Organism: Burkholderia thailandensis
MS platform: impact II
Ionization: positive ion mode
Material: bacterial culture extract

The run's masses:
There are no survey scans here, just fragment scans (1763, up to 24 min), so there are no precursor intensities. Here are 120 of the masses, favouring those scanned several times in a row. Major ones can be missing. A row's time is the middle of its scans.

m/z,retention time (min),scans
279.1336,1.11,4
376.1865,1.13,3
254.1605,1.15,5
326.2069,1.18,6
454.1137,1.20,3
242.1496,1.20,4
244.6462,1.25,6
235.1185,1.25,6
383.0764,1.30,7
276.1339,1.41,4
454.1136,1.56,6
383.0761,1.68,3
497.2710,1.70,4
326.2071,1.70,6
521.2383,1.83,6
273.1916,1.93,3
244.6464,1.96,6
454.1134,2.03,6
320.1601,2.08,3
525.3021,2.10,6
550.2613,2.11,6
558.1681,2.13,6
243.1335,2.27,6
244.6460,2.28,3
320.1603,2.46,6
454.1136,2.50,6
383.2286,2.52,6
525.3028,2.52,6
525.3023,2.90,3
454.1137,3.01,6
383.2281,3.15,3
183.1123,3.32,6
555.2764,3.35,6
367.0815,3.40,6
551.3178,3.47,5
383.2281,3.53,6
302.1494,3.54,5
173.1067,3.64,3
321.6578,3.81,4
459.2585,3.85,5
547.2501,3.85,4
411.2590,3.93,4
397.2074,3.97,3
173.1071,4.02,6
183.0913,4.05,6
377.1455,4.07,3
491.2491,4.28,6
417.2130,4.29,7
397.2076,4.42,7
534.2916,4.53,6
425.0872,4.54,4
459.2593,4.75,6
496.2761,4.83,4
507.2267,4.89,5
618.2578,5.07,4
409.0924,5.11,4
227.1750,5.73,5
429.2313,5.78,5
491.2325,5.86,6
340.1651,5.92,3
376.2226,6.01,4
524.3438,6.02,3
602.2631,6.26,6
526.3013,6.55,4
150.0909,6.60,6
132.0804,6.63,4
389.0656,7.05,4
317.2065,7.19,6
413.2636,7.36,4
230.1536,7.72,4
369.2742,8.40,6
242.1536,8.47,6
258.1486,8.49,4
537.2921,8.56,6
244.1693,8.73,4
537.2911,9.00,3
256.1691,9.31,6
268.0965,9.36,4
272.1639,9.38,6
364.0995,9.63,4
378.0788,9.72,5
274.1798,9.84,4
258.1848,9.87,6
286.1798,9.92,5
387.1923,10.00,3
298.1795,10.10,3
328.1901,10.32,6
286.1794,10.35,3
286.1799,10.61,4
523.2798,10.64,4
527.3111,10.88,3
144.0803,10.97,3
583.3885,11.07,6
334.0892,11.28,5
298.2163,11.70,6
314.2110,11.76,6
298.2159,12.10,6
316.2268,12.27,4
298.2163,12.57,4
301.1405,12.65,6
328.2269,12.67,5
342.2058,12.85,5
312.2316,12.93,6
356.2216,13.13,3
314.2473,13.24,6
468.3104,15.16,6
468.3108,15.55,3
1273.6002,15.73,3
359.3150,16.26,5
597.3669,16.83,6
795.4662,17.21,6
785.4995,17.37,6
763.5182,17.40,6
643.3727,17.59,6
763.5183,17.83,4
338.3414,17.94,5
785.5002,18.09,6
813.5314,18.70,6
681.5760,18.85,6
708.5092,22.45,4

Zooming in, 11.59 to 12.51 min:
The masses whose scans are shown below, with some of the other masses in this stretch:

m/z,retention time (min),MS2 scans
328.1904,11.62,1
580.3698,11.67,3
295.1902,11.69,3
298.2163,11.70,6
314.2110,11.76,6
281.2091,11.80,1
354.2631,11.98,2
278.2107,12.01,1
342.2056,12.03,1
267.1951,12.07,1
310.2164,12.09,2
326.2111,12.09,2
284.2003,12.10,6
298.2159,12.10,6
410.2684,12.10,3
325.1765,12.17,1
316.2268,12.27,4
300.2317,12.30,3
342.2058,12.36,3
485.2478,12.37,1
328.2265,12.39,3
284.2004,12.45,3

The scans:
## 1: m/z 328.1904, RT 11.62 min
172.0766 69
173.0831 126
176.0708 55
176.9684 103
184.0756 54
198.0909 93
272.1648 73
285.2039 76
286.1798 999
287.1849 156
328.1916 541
Best ion formula, uncertain: C20H26NO3+.
Peak formulas, by exact mass: 328.1916 = precursor; 286.1798 = C18H24NO2+ (loss of C2H2O); 272.1648 = C17H22NO2+ (loss of C3H4O); 198.0909 = C13H12NO+; 184.0756 = C12H10NO+; 176.0708 = C10H10NO2+; 173.0831 = C11H11NO+•

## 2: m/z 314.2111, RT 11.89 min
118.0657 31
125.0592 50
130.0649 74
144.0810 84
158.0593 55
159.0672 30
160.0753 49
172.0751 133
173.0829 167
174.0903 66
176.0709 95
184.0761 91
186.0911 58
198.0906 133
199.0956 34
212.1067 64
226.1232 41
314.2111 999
Candidate ion formulas, none certain: C20H28NO2+, score 0.90. Top candidate: [M+H]+ of C20H27NO2. If C20H28NO2+: fragment formulas: 226.1232 C15H16NO+, 212.1067 C14H14NO+, 198.0906 C13H12NO+, 186.0911 C12H12NO+, 184.0761 C12H10NO+, 176.0709 C10H10NO2+, 174.0903 C11H12NO+, 172.0751 C11H10NO+, 160.0753 C10H10NO+, 158.0593 C10H8NO+, 144.0810 C10H10N+, 130.0649 C9H8N+, 125.0592 C7H9O2+, 118.0657 C8H8N+.

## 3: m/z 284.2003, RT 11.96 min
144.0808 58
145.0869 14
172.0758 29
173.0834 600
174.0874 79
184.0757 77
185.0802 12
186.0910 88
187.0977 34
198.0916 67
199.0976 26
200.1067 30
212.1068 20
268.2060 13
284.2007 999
Tentatively 3-methyl-2-[(E)-non-2-enyl]-1H-quinolin-4-one, CCCCCCC=CCc1[nH]c2ccccc2c(=O)c1C (C19H25NO, [M+H]+). Class: Quinolines and derivatives.
Structure candidates for C19H25NO [M+H]+, most likely first: 3-methyl-2-[(E)-non-2-enyl]-1H-quinolin-4-one, CCCCCCC=CCc1[nH]c2ccccc2c(=O)c1C: 0.62; 2-methyl-3-[(Z)-non-2-enyl]-1H-quinolin-4-one, CCCCCCC=CCc1c(C)[nH]c2ccccc2c1=O: 0.06; something else: 0.32
Peak formulas, by exact mass: 284.2007 = precursor; 200.1067 = C13H14NO+ (loss of C6H12); 198.0916 = C13H12NO+ (loss of C6H14); 186.0910 = C12H12NO+ (loss of C7H14); 184.0757 = C12H10NO+; 173.0834 = C11H11NO+•; 172.0758 = C11H10NO+; 144.0808 = C10H10N+

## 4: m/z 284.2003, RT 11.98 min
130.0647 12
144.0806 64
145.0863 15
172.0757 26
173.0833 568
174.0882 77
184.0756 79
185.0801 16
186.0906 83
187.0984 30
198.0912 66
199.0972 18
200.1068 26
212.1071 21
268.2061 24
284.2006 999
Tentatively 3-methyl-2-[(E)-non-2-enyl]-1H-quinolin-4-one, CCCCCCC=CCc1[nH]c2ccccc2c(=O)c1C (C19H25NO, [M+H]+).
Structure candidates for C19H25NO [M+H]+, most likely first: 3-methyl-2-[(E)-non-2-enyl]-1H-quinolin-4-one, CCCCCCC=CCc1[nH]c2ccccc2c(=O)c1C: 0.62; 2-methyl-3-[(Z)-non-2-enyl]-1H-quinolin-4-one, CCCCCCC=CCc1c(C)[nH]c2ccccc2c1=O: 0.06; something else: 0.32
Peak formulas, by exact mass: 284.2006 = precursor; 200.1068 = C13H14NO+ (loss of C6H12); 198.0912 = C13H12NO+ (loss of C6H14); 186.0906 = C12H12NO+ (loss of C7H14); 184.0756 = C12H10NO+; 173.0833 = C11H11NO+•; 172.0757 = C11H10NO+; 144.0806 = C10H10N+

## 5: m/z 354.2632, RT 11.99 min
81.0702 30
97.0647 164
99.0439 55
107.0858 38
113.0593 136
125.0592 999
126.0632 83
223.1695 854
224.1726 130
The ion is C20H36NO4+.
Peak formulas, by exact mass: 223.1695 = C14H23O2+; 125.0592 = C7H9O2+; 113.0593 = C6H9O2+; 99.0439 = C5H7O2+; 97.0647 = C6H9O+

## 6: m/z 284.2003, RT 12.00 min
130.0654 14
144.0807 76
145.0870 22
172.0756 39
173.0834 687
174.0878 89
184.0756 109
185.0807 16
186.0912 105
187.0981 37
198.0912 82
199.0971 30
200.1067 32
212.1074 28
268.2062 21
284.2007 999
Tentatively 3-methyl-2-[(E)-non-2-enyl]-1H-quinolin-4-one, CCCCCCC=CCc1[nH]c2ccccc2c(=O)c1C (C19H25NO, [M+H]+).
Structure candidates for C19H25NO [M+H]+, most likely first: 3-methyl-2-[(E)-non-2-enyl]-1H-quinolin-4-one, CCCCCCC=CCc1[nH]c2ccccc2c(=O)c1C: 0.62; 2-methyl-3-[(Z)-non-2-enyl]-1H-quinolin-4-one, CCCCCCC=CCc1c(C)[nH]c2ccccc2c1=O: 0.06; something else: 0.32
Peak formulas, by exact mass: 284.2007 = precursor; 212.1074 = C14H14NO+ (loss of C5H12); 200.1067 = C13H14NO+ (loss of C6H12); 198.0912 = C13H12NO+ (loss of C6H14); 186.0912 = C12H12NO+ (loss of C7H14); 184.0756 = C12H10NO+; 173.0834 = C11H11NO+•; 172.0756 = C11H10NO+; 144.0807 = C10H10N+

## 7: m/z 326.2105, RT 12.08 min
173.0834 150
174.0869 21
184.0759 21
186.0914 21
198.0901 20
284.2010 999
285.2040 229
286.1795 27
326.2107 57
C21H28NO2+; most likely C21H27NO2 as [M+H]+. No structure assigned.
Structure candidates for C21H27NO2 [M+H]+, most likely first: [3-methyl-2-[(E)-non-2-enyl]quinolin-4-yl] acetate, CCCCCCC=CCc1nc2ccccc2c(OC(C)=O)c1C: 0.36; something else: 0.64
Peak formulas, by exact mass: 326.2107 = precursor; 284.2010 = C19H26NO+ (loss of C2H2O); 173.0834 = C11H11NO+•

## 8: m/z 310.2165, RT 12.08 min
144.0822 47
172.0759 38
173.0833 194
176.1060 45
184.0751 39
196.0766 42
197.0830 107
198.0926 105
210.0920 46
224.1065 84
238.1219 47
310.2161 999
C21H28NO+; most likely C21H27NO as [M+H]+. No structure assigned.
Structure candidates for C21H27NO [M+H]+, most likely first: CCCCCCC=CC=CCc1[nH]c2ccccc2c(=O)c1C (in silico): 0.10; CCCCCCCC=CC=Cc1cc(=O)c2ccccc2n1C (in silico): 0.07; something else: 0.83
Peak formulas, by exact mass: 310.2161 = precursor; 238.1219 = C16H16NO+ (loss of C5H12); 224.1065 = C15H14NO+ (loss of C6H14); 210.0920 = C14H12NO+; 197.0830 = C13H11NO+•; 184.0751 = C12H10NO+; 176.1060 = C11H14NO+; 173.0833 = C11H11NO+•; 172.0759 = C11H10NO+

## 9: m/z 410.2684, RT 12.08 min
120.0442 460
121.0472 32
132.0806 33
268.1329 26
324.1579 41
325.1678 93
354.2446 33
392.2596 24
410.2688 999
Best ion formula, uncertain: C26H36NO3+.
Peak formulas, by exact mass: 410.2688 = precursor; 392.2596 = C26H34NO2+ (loss of H2O); 325.1678 = C20H23NO3+•; 324.1579 = C20H22NO3+ (loss of C6H14); 268.1329 = C17H18NO2+; 132.0806 = C9H10N+; 120.0442 = C7H6NO+

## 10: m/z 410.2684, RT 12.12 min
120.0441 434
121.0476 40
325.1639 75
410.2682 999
Best ion formula, uncertain: C26H36NO3+.
Structure candidates for C26H35NO3 [M+H]+, most likely first: CCCOc1c(C(C)(C)C)cc(C(C)(C)C)c(O)c1C=CC(=O)c1ccc(N)cc1: 0.12; CC(C)Oc1c(C(C)(C)C)cc(C(C)(C)C)c(O)c1C=CC(=O)c1ccc(N)cc1: 0.05; CCCCOc1ccc(CCC)c(OCCCC)c1C=CC(=O)c1ccc(N)cc1: 0.04; CCCCOc1cc(OCCCC)c(CCC)cc1C=CC(=O)c1ccc(N)cc1: 0.04; something else: 0.75
Peak formulas, by exact mass: 410.2682 = precursor; 120.0441 = C7H6NO+

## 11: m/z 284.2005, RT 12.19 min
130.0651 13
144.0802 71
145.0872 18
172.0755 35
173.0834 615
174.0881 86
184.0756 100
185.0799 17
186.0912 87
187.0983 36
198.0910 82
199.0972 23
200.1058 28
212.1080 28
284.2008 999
The ion is C19H26NO+.
Peak formulas, by exact mass: 284.2008 = precursor; 200.1058 = C13H14NO+ (loss of C6H12); 198.0910 = C13H12NO+ (loss of C6H14); 186.0912 = C12H12NO+ (loss of C7H14); 184.0756 = C12H10NO+; 173.0834 = C11H11NO+•; 172.0755 = C11H10NO+; 144.0802 = C10H10N+

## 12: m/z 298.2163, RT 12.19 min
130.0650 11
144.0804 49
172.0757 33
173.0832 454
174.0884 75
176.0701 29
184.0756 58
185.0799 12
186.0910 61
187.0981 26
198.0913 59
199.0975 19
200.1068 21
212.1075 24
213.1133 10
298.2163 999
C20H28NO+; most likely C20H27NO as [M+H]+. No structure assigned.
Structure candidates for C20H27NO [M+H]+, most likely first: 2-dec-2-enyl-3-methyl-1H-quinolin-4-one, CCCCCCCC=CCc1[nH]c2ccccc2c(=O)c1C (in silico): 0.08; 3-ethyl-2-non-2-enyl-1H-quinolin-4-one, CCCCCCC=CCc1[nH]c2ccccc2c(=O)c1CC: 0.07; 1,3-dimethyl-2-[(E)-non-2-enyl]quinolin-4-one, CCCCCCC=CCc1c(C)c(=O)c2ccccc2n1C: 0.04; something else: 0.81
Peak formulas, by exact mass: 298.2163 = precursor; 212.1075 = C14H14NO+ (loss of C6H14); 200.1068 = C13H14NO+ (loss of C7H14); 198.0913 = C13H12NO+; 186.0910 = C12H12NO+; 184.0756 = C12H10NO+; 173.0832 = C11H11NO+•; 172.0757 = C11H10NO+; 144.0804 = C10H10N+

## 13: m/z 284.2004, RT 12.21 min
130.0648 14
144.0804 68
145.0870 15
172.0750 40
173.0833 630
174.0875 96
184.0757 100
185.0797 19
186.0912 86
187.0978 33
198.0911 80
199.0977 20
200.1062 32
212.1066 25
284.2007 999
The ion is C19H26NO+.
Peak formulas, by exact mass: 284.2007 = precursor; 200.1062 = C13H14NO+ (loss of C6H12); 198.0911 = C13H12NO+ (loss of C6H14); 186.0912 = C12H12NO+ (loss of C7H14); 184.0757 = C12H10NO+; 173.0833 = C11H11NO+•; 172.0750 = C11H10NO+; 144.0804 = C10H10N+

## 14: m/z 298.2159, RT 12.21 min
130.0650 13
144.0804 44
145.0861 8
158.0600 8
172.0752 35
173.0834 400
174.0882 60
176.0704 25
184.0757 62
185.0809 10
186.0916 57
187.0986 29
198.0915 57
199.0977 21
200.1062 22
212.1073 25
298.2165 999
C20H28NO+; most likely C20H27NO as [M+H]+. No structure assigned.
Structure candidates for C20H27NO [M+H]+, most likely first: 2-dec-2-enyl-3-methyl-1H-quinolin-4-one, CCCCCCCC=CCc1[nH]c2ccccc2c(=O)c1C (in silico): 0.08; 3-ethyl-2-non-2-enyl-1H-quinolin-4-one, CCCCCCC=CCc1[nH]c2ccccc2c(=O)c1CC: 0.07; 1,3-dimethyl-2-[(E)-non-2-enyl]quinolin-4-one, CCCCCCC=CCc1c(C)c(=O)c2ccccc2n1C: 0.04; something else: 0.81
Peak formulas, by exact mass: 298.2165 = precursor; 212.1073 = C14H14NO+ (loss of C6H14); 200.1062 = C13H14NO+ (loss of C7H14); 198.0915 = C13H12NO+; 186.0916 = C12H12NO+; 184.0757 = C12H10NO+; 173.0834 = C11H11NO+•; 172.0752 = C11H10NO+; 144.0804 = C10H10N+

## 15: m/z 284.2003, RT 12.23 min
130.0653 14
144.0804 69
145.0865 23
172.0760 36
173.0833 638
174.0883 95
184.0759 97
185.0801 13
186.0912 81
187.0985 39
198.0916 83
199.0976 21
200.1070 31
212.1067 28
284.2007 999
Tentatively 3-methyl-2-[(E)-non-2-enyl]-1H-quinolin-4-one, CCCCCCC=CCc1[nH]c2ccccc2c(=O)c1C (C19H25NO, [M+H]+).
Structure candidates for C19H25NO [M+H]+, most likely first: 3-methyl-2-[(E)-non-2-enyl]-1H-quinolin-4-one, CCCCCCC=CCc1[nH]c2ccccc2c(=O)c1C: 0.62; 2-methyl-3-[(Z)-non-2-enyl]-1H-quinolin-4-one, CCCCCCC=CCc1c(C)[nH]c2ccccc2c1=O: 0.06; something else: 0.32
Peak formulas, by exact mass: 284.2007 = precursor; 212.1067 = C14H14NO+ (loss of C5H12); 200.1070 = C13H14NO+ (loss of C6H12); 198.0916 = C13H12NO+ (loss of C6H14); 186.0912 = C12H12NO+ (loss of C7H14); 184.0759 = C12H10NO+; 173.0833 = C11H11NO+•; 172.0760 = C11H10NO+; 144.0804 = C10H10N+

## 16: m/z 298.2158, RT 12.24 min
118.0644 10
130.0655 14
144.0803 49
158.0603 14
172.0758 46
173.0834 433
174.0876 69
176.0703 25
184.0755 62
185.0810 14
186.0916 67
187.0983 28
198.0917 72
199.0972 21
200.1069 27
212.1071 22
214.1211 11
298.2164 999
C20H28NO+; most likely C20H27NO as [M+H]+. No structure assigned.
Structure candidates for C20H27NO [M+H]+, most likely first: 2-dec-2-enyl-3-methyl-1H-quinolin-4-one, CCCCCCCC=CCc1[nH]c2ccccc2c(=O)c1C (in silico): 0.08; 3-ethyl-2-non-2-enyl-1H-quinolin-4-one, CCCCCCC=CCc1[nH]c2ccccc2c(=O)c1CC: 0.07; 1,3-dimethyl-2-[(E)-non-2-enyl]quinolin-4-one, CCCCCCC=CCc1c(C)c(=O)c2ccccc2n1C: 0.04; something else: 0.81
Peak formulas, by exact mass: 298.2164 = precursor; 212.1071 = C14H14NO+ (loss of C6H14); 200.1069 = C13H14NO+ (loss of C7H14); 198.0917 = C13H12NO+; 186.0916 = C12H12NO+; 184.0755 = C12H10NO+; 173.0834 = C11H11NO+•; 172.0758 = C11H10NO+; 144.0803 = C10H10N+

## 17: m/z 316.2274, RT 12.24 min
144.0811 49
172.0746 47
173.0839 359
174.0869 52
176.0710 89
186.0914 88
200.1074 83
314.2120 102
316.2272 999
C20H30NO2+; most likely C20H29NO2 as [M+H]+. No structure assigned.
Peak formulas, by exact mass: 316.2272 = precursor; 200.1074 = C13H14NO+; 186.0914 = C12H12NO+; 176.0710 = C10H10NO2+; 173.0839 = C11H11NO+•; 172.0746 = C11H10NO+; 144.0811 = C10H10N+

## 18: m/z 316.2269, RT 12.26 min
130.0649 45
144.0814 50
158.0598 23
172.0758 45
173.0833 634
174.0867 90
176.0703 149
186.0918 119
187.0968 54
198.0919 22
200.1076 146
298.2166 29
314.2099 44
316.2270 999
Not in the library, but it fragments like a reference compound (CCCCCCCCCc1c(C)c(O)c2ccccc2[n+]1[O-]) offset by +14.0157 = +CH2. Ion C20H30NO2+, neutral C20H29NO2. Probably one more CH2 (methylated form or homolog); the site is not known. The scaffold is a hypothesis.
Peak formulas, by exact mass: 316.2270 = precursor; 298.2166 = C20H28NO+ (loss of H2O); 200.1076 = C13H14NO+; 186.0918 = C12H12NO+; 176.0703 = C10H10NO2+; 173.0833 = C11H11NO+•; 172.0758 = C11H10NO+; 158.0598 = C10H8NO+; 144.0814 = C10H10N+; 130.0649 = C9H8N+

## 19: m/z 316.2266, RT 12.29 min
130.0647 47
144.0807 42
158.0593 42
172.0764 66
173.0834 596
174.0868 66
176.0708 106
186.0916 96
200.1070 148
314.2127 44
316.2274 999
C20H30NO2+; most likely C20H29NO2 as [M+H]+. No structure assigned.
Structure candidates for C20H29NO2 [M+H]+, most likely first: 2-decyl-1-hydroxy-3-methylquinolin-4-one, CCCCCCCCCCc1c(C)c(=O)c2ccccc2n1O: 0.25; 3-decyl-1-hydroxy-2-methylquinolin-4-one, CCCCCCCCCCc1c(C)n(O)c2ccccc2c1=O: 0.07; 1-methoxy-3-methyl-2-nonylquinolin-4-one, CCCCCCCCCc1c(C)c(=O)c2ccccc2n1OC: 0.06; something else: 0.62
Peak formulas, by exact mass: 316.2274 = precursor; 200.1070 = C13H14NO+; 186.0916 = C12H12NO+; 176.0708 = C10H10NO2+; 173.0834 = C11H11NO+•; 172.0764 = C11H10NO+; 158.0593 = C10H8NO+; 144.0807 = C10H10N+; 130.0647 = C9H8N+

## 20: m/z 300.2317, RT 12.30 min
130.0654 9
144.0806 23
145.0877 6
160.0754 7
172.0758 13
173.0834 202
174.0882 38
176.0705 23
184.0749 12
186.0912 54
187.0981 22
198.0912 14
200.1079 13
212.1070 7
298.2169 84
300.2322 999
C20H30NO+; most likely C20H29NO as [M+H]+. No structure assigned. Class: Quinolines and derivatives.
Structure candidates for C20H29NO [M+H]+, most likely first: 2-decyl-3-methyl-1H-quinolin-4-one, CCCCCCCCCCc1[nH]c2ccccc2c(=O)c1C (in silico): 0.19; 2-Undecyl-4(1H)-quinolinone, CCCCCCCCCCCc1cc(=O)c2ccccc2[nH]1: 0.04; CCCCCCCCCCc1cc(OC)c2ccccc2n1: 0.04; 2-(6,7-dimethyloctyl)-3-methyl-1H-quinolin-4-one, Cc1c(CCCCCC(C)C(C)C)[nH]c2ccccc2c1=O: 0.04; 1-methyl-2-n-decylquinolin-4(1h)-one, CCCCCCCCCCc1cc(=O)c2ccccc2n1C: 0.03; something else: 0.66
Peak formulas, by exact mass: 300.2322 = precursor; 187.0981 = C12H13NO+•; 186.0912 = C12H12NO+; 173.0834 = C11H11NO+•; 172.0758 = C11H10NO+; 144.0806 = C10H10N+; 130.0654 = C9H8N+

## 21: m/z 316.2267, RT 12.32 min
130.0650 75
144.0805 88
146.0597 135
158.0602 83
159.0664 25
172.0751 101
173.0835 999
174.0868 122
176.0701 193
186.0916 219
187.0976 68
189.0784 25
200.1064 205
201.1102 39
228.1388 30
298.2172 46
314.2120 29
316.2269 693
Level 3: related to the [M+H]+ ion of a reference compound, CCCCCCCCCc1c(C)c(O)c2ccccc2[n+]1[O-], with +CH2 (+14.0157 Da). Likely C20H29NO2, observed as [M+H]+. Likely change: one more CH2 (methylated form or homolog). The formula is firmer than the structure.
Peak formulas, by exact mass: 316.2269 = precursor; 298.2172 = C20H28NO+ (loss of H2O); 228.1388 = C15H18NO+ (loss of C5H12O); 200.1064 = C13H14NO+; 186.0916 = C12H12NO+; 176.0701 = C10H10NO2+; 173.0835 = C11H11NO+•; 172.0751 = C11H10NO+; 158.0602 = C10H8NO+; 144.0805 = C10H10N+; 130.0650 = C9H8N+

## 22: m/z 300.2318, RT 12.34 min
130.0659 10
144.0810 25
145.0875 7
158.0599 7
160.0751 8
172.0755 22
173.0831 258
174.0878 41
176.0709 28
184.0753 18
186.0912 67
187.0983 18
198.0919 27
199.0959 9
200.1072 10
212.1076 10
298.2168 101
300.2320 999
C20H30NO+; most likely C20H29NO as [M+H]+. No structure assigned.
Structure candidates for C20H29NO [M+H]+, most likely first: 2-decyl-3-methyl-1H-quinolin-4-one, CCCCCCCCCCc1[nH]c2ccccc2c(=O)c1C (in silico): 0.19; 2-Undecyl-4(1H)-quinolinone, CCCCCCCCCCCc1cc(=O)c2ccccc2[nH]1: 0.04; CCCCCCCCCCc1cc(OC)c2ccccc2n1: 0.04; 2-(6,7-dimethyloctyl)-3-methyl-1H-quinolin-4-one, Cc1c(CCCCCC(C)C(C)C)[nH]c2ccccc2c1=O: 0.04; 1-methyl-2-n-decylquinolin-4(1h)-one, CCCCCCCCCCc1cc(=O)c2ccccc2n1C: 0.03; something else: 0.66
Peak formulas, by exact mass: 300.2320 = precursor; 186.0912 = C12H12NO+; 173.0831 = C11H11NO+•; 172.0755 = C11H10NO+; 144.0810 = C10H10N+

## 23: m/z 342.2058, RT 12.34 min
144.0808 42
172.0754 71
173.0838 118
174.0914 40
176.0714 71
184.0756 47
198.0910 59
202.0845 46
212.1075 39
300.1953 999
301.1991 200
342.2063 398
The ion is C21H28NO3+. Class: Quinolines and derivatives.
Peak formulas, by exact mass: 342.2063 = precursor; 300.1953 = C19H26NO2+ (loss of C2H2O); 198.0910 = C13H12NO+; 184.0756 = C12H10NO+; 173.0838 = C11H11NO+•; 172.0754 = C11H10NO+; 144.0808 = C10H10N+

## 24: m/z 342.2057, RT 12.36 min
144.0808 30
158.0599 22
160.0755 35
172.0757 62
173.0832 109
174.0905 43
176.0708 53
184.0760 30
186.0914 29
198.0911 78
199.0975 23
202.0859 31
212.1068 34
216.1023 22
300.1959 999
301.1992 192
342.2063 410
The ion is C21H28NO3+.
Peak formulas, by exact mass: 342.2063 = precursor; 300.1959 = C19H26NO2+ (loss of C2H2O); 198.0911 = C13H12NO+; 176.0708 = C10H10NO2+; 174.0905 = C11H12NO+; 173.0832 = C11H11NO+•; 172.0757 = C11H10NO+

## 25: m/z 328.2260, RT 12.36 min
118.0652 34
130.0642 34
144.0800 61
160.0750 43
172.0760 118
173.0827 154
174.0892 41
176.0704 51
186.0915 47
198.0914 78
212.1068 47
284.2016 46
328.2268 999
C21H30NO2+; most likely C21H29NO2 as [M+H]+. No structure assigned.
Structure candidates for C21H29NO2 [M+H]+, most likely first: CCCCCCCCC=CCc1c(C)c(O)c2ccccc2[n+]1[O-] (in silico): 0.13; something else: 0.87
Peak formulas, by exact mass: 328.2268 = precursor; 284.2016 = C19H26NO+ (loss of C2H4O); 212.1068 = C14H14NO+; 198.0914 = C13H12NO+; 186.0915 = C12H12NO+; 176.0704 = C10H10NO2+; 173.0827 = C11H11NO+•; 172.0760 = C11H10NO+; 160.0750 = C10H10NO+; 144.0800 = C10H10N+; 130.0642 = C9H8N+; 118.0652 = C8H8N+

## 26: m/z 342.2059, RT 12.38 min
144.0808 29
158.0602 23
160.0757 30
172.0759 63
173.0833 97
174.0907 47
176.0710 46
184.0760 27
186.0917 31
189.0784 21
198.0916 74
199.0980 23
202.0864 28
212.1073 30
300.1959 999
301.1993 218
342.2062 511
The ion is C21H28NO3+.
Peak formulas, by exact mass: 342.2062 = precursor; 300.1959 = C19H26NO2+ (loss of C2H2O); 198.0916 = C13H12NO+; 176.0710 = C10H10NO2+; 174.0907 = C11H12NO+; 172.0759 = C11H10NO+

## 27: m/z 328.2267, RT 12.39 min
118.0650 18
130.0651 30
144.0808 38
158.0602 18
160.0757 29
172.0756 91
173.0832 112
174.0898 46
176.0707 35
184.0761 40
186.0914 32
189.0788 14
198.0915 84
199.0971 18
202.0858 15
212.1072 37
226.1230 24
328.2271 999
Ion C21H30NO2+; neutral C21H29NO2, RDBE 8; structure open.
Peak formulas, by exact mass: 328.2271 = precursor; 226.1230 = C15H16NO+; 212.1072 = C14H14NO+; 202.0858 = C12H12NO2+; 198.0915 = C13H12NO+; 189.0788 = C11H11NO2+•; 186.0914 = C12H12NO+; 184.0761 = C12H10NO+; 176.0707 = C10H10NO2+; 173.0832 = C11H11NO+•; 172.0756 = C11H10NO+; 160.0757 = C10H10NO+; 158.0602 = C10H8NO+; 144.0808 = C10H10N+; 130.0651 = C9H8N+; 118.0650 = C8H8N+

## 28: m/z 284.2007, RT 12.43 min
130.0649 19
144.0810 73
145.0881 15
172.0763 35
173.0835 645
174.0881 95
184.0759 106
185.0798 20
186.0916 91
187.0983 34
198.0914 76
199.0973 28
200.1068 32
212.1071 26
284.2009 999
Tentatively 3-methyl-2-[(E)-non-2-enyl]-1H-quinolin-4-one, CCCCCCC=CCc1[nH]c2ccccc2c(=O)c1C (C19H25NO, [M+H]+).
Structure candidates for C19H25NO [M+H]+, most likely first: 3-methyl-2-[(E)-non-2-enyl]-1H-quinolin-4-one, CCCCCCC=CCc1[nH]c2ccccc2c(=O)c1C: 0.62; 2-methyl-3-[(Z)-non-2-enyl]-1H-quinolin-4-one, CCCCCCC=CCc1c(C)[nH]c2ccccc2c1=O: 0.06; something else: 0.32
Peak formulas, by exact mass: 284.2009 = precursor; 200.1068 = C13H14NO+ (loss of C6H12); 198.0914 = C13H12NO+ (loss of C6H14); 186.0916 = C12H12NO+ (loss of C7H14); 184.0759 = C12H10NO+; 173.0835 = C11H11NO+•; 172.0763 = C11H10NO+; 144.0810 = C10H10N+

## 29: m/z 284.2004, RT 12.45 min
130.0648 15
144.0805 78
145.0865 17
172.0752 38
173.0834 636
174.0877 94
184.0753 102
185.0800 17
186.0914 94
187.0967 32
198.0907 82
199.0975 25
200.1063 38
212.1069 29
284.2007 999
Tentatively 3-methyl-2-[(E)-non-2-enyl]-1H-quinolin-4-one, CCCCCCC=CCc1[nH]c2ccccc2c(=O)c1C (C19H25NO, [M+H]+).
Structure candidates for C19H25NO [M+H]+, most likely first: 3-methyl-2-[(E)-non-2-enyl]-1H-quinolin-4-one, CCCCCCC=CCc1[nH]c2ccccc2c(=O)c1C: 0.62; 2-methyl-3-[(Z)-non-2-enyl]-1H-quinolin-4-one, CCCCCCC=CCc1c(C)[nH]c2ccccc2c1=O: 0.06; something else: 0.32
Peak formulas, by exact mass: 284.2007 = precursor; 212.1069 = C14H14NO+ (loss of C5H12); 200.1063 = C13H14NO+ (loss of C6H12); 198.0907 = C13H12NO+ (loss of C6H14); 186.0914 = C12H12NO+ (loss of C7H14); 184.0753 = C12H10NO+; 173.0834 = C11H11NO+•; 172.0752 = C11H10NO+; 144.0805 = C10H10N+

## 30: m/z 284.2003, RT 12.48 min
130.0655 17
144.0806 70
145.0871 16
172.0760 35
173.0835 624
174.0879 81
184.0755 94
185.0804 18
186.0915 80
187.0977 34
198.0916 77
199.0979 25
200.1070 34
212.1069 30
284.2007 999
Tentatively 3-methyl-2-[(E)-non-2-enyl]-1H-quinolin-4-one, CCCCCCC=CCc1[nH]c2ccccc2c(=O)c1C (C19H25NO, [M+H]+).
Structure candidates for C19H25NO [M+H]+, most likely first: 3-methyl-2-[(E)-non-2-enyl]-1H-quinolin-4-one, CCCCCCC=CCc1[nH]c2ccccc2c(=O)c1C: 0.62; 2-methyl-3-[(Z)-non-2-enyl]-1H-quinolin-4-one, CCCCCCC=CCc1c(C)[nH]c2ccccc2c1=O: 0.06; something else: 0.32
Peak formulas, by exact mass: 284.2007 = precursor; 212.1069 = C14H14NO+ (loss of C5H12); 200.1070 = C13H14NO+ (loss of C6H12); 198.0916 = C13H12NO+ (loss of C6H14); 186.0915 = C12H12NO+ (loss of C7H14); 184.0755 = C12H10NO+; 173.0835 = C11H11NO+•; 172.0760 = C11H10NO+; 144.0806 = C10H10N+

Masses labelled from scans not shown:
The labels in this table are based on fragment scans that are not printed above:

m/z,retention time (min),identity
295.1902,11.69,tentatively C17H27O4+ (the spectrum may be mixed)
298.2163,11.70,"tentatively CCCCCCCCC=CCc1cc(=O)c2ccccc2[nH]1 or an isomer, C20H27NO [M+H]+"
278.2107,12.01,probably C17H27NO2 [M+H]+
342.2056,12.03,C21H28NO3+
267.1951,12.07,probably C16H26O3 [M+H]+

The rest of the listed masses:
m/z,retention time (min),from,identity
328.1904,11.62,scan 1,tentatively C20H26NO3+
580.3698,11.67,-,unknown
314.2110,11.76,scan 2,unknown
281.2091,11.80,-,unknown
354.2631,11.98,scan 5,C20H36NO4+
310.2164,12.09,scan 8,probably C21H27NO [M+H]+
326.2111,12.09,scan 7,probably C21H27NO2 [M+H]+
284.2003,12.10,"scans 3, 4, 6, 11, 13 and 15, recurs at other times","tentatively 3-methyl-2-[(E)-non-2-enyl]-1H-quinolin-4-one, C19H25NO [M+H]+ (perhaps background, or a peak's tail)"
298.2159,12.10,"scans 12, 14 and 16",probably C20H27NO [M+H]+
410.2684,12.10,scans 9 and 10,tentatively C26H36NO3+
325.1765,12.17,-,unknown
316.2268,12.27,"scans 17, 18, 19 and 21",probably C20H29NO2 [M+H]+
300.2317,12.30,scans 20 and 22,probably C20H29NO [M+H]+
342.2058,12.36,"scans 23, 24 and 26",C21H28NO3+
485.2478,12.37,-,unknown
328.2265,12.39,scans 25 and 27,probably C21H29NO2 [M+H]+
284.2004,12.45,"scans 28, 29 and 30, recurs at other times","tentatively 3-methyl-2-[(E)-non-2-enyl]-1H-quinolin-4-one, C19H25NO [M+H]+ (perhaps background, or a peak's tail)"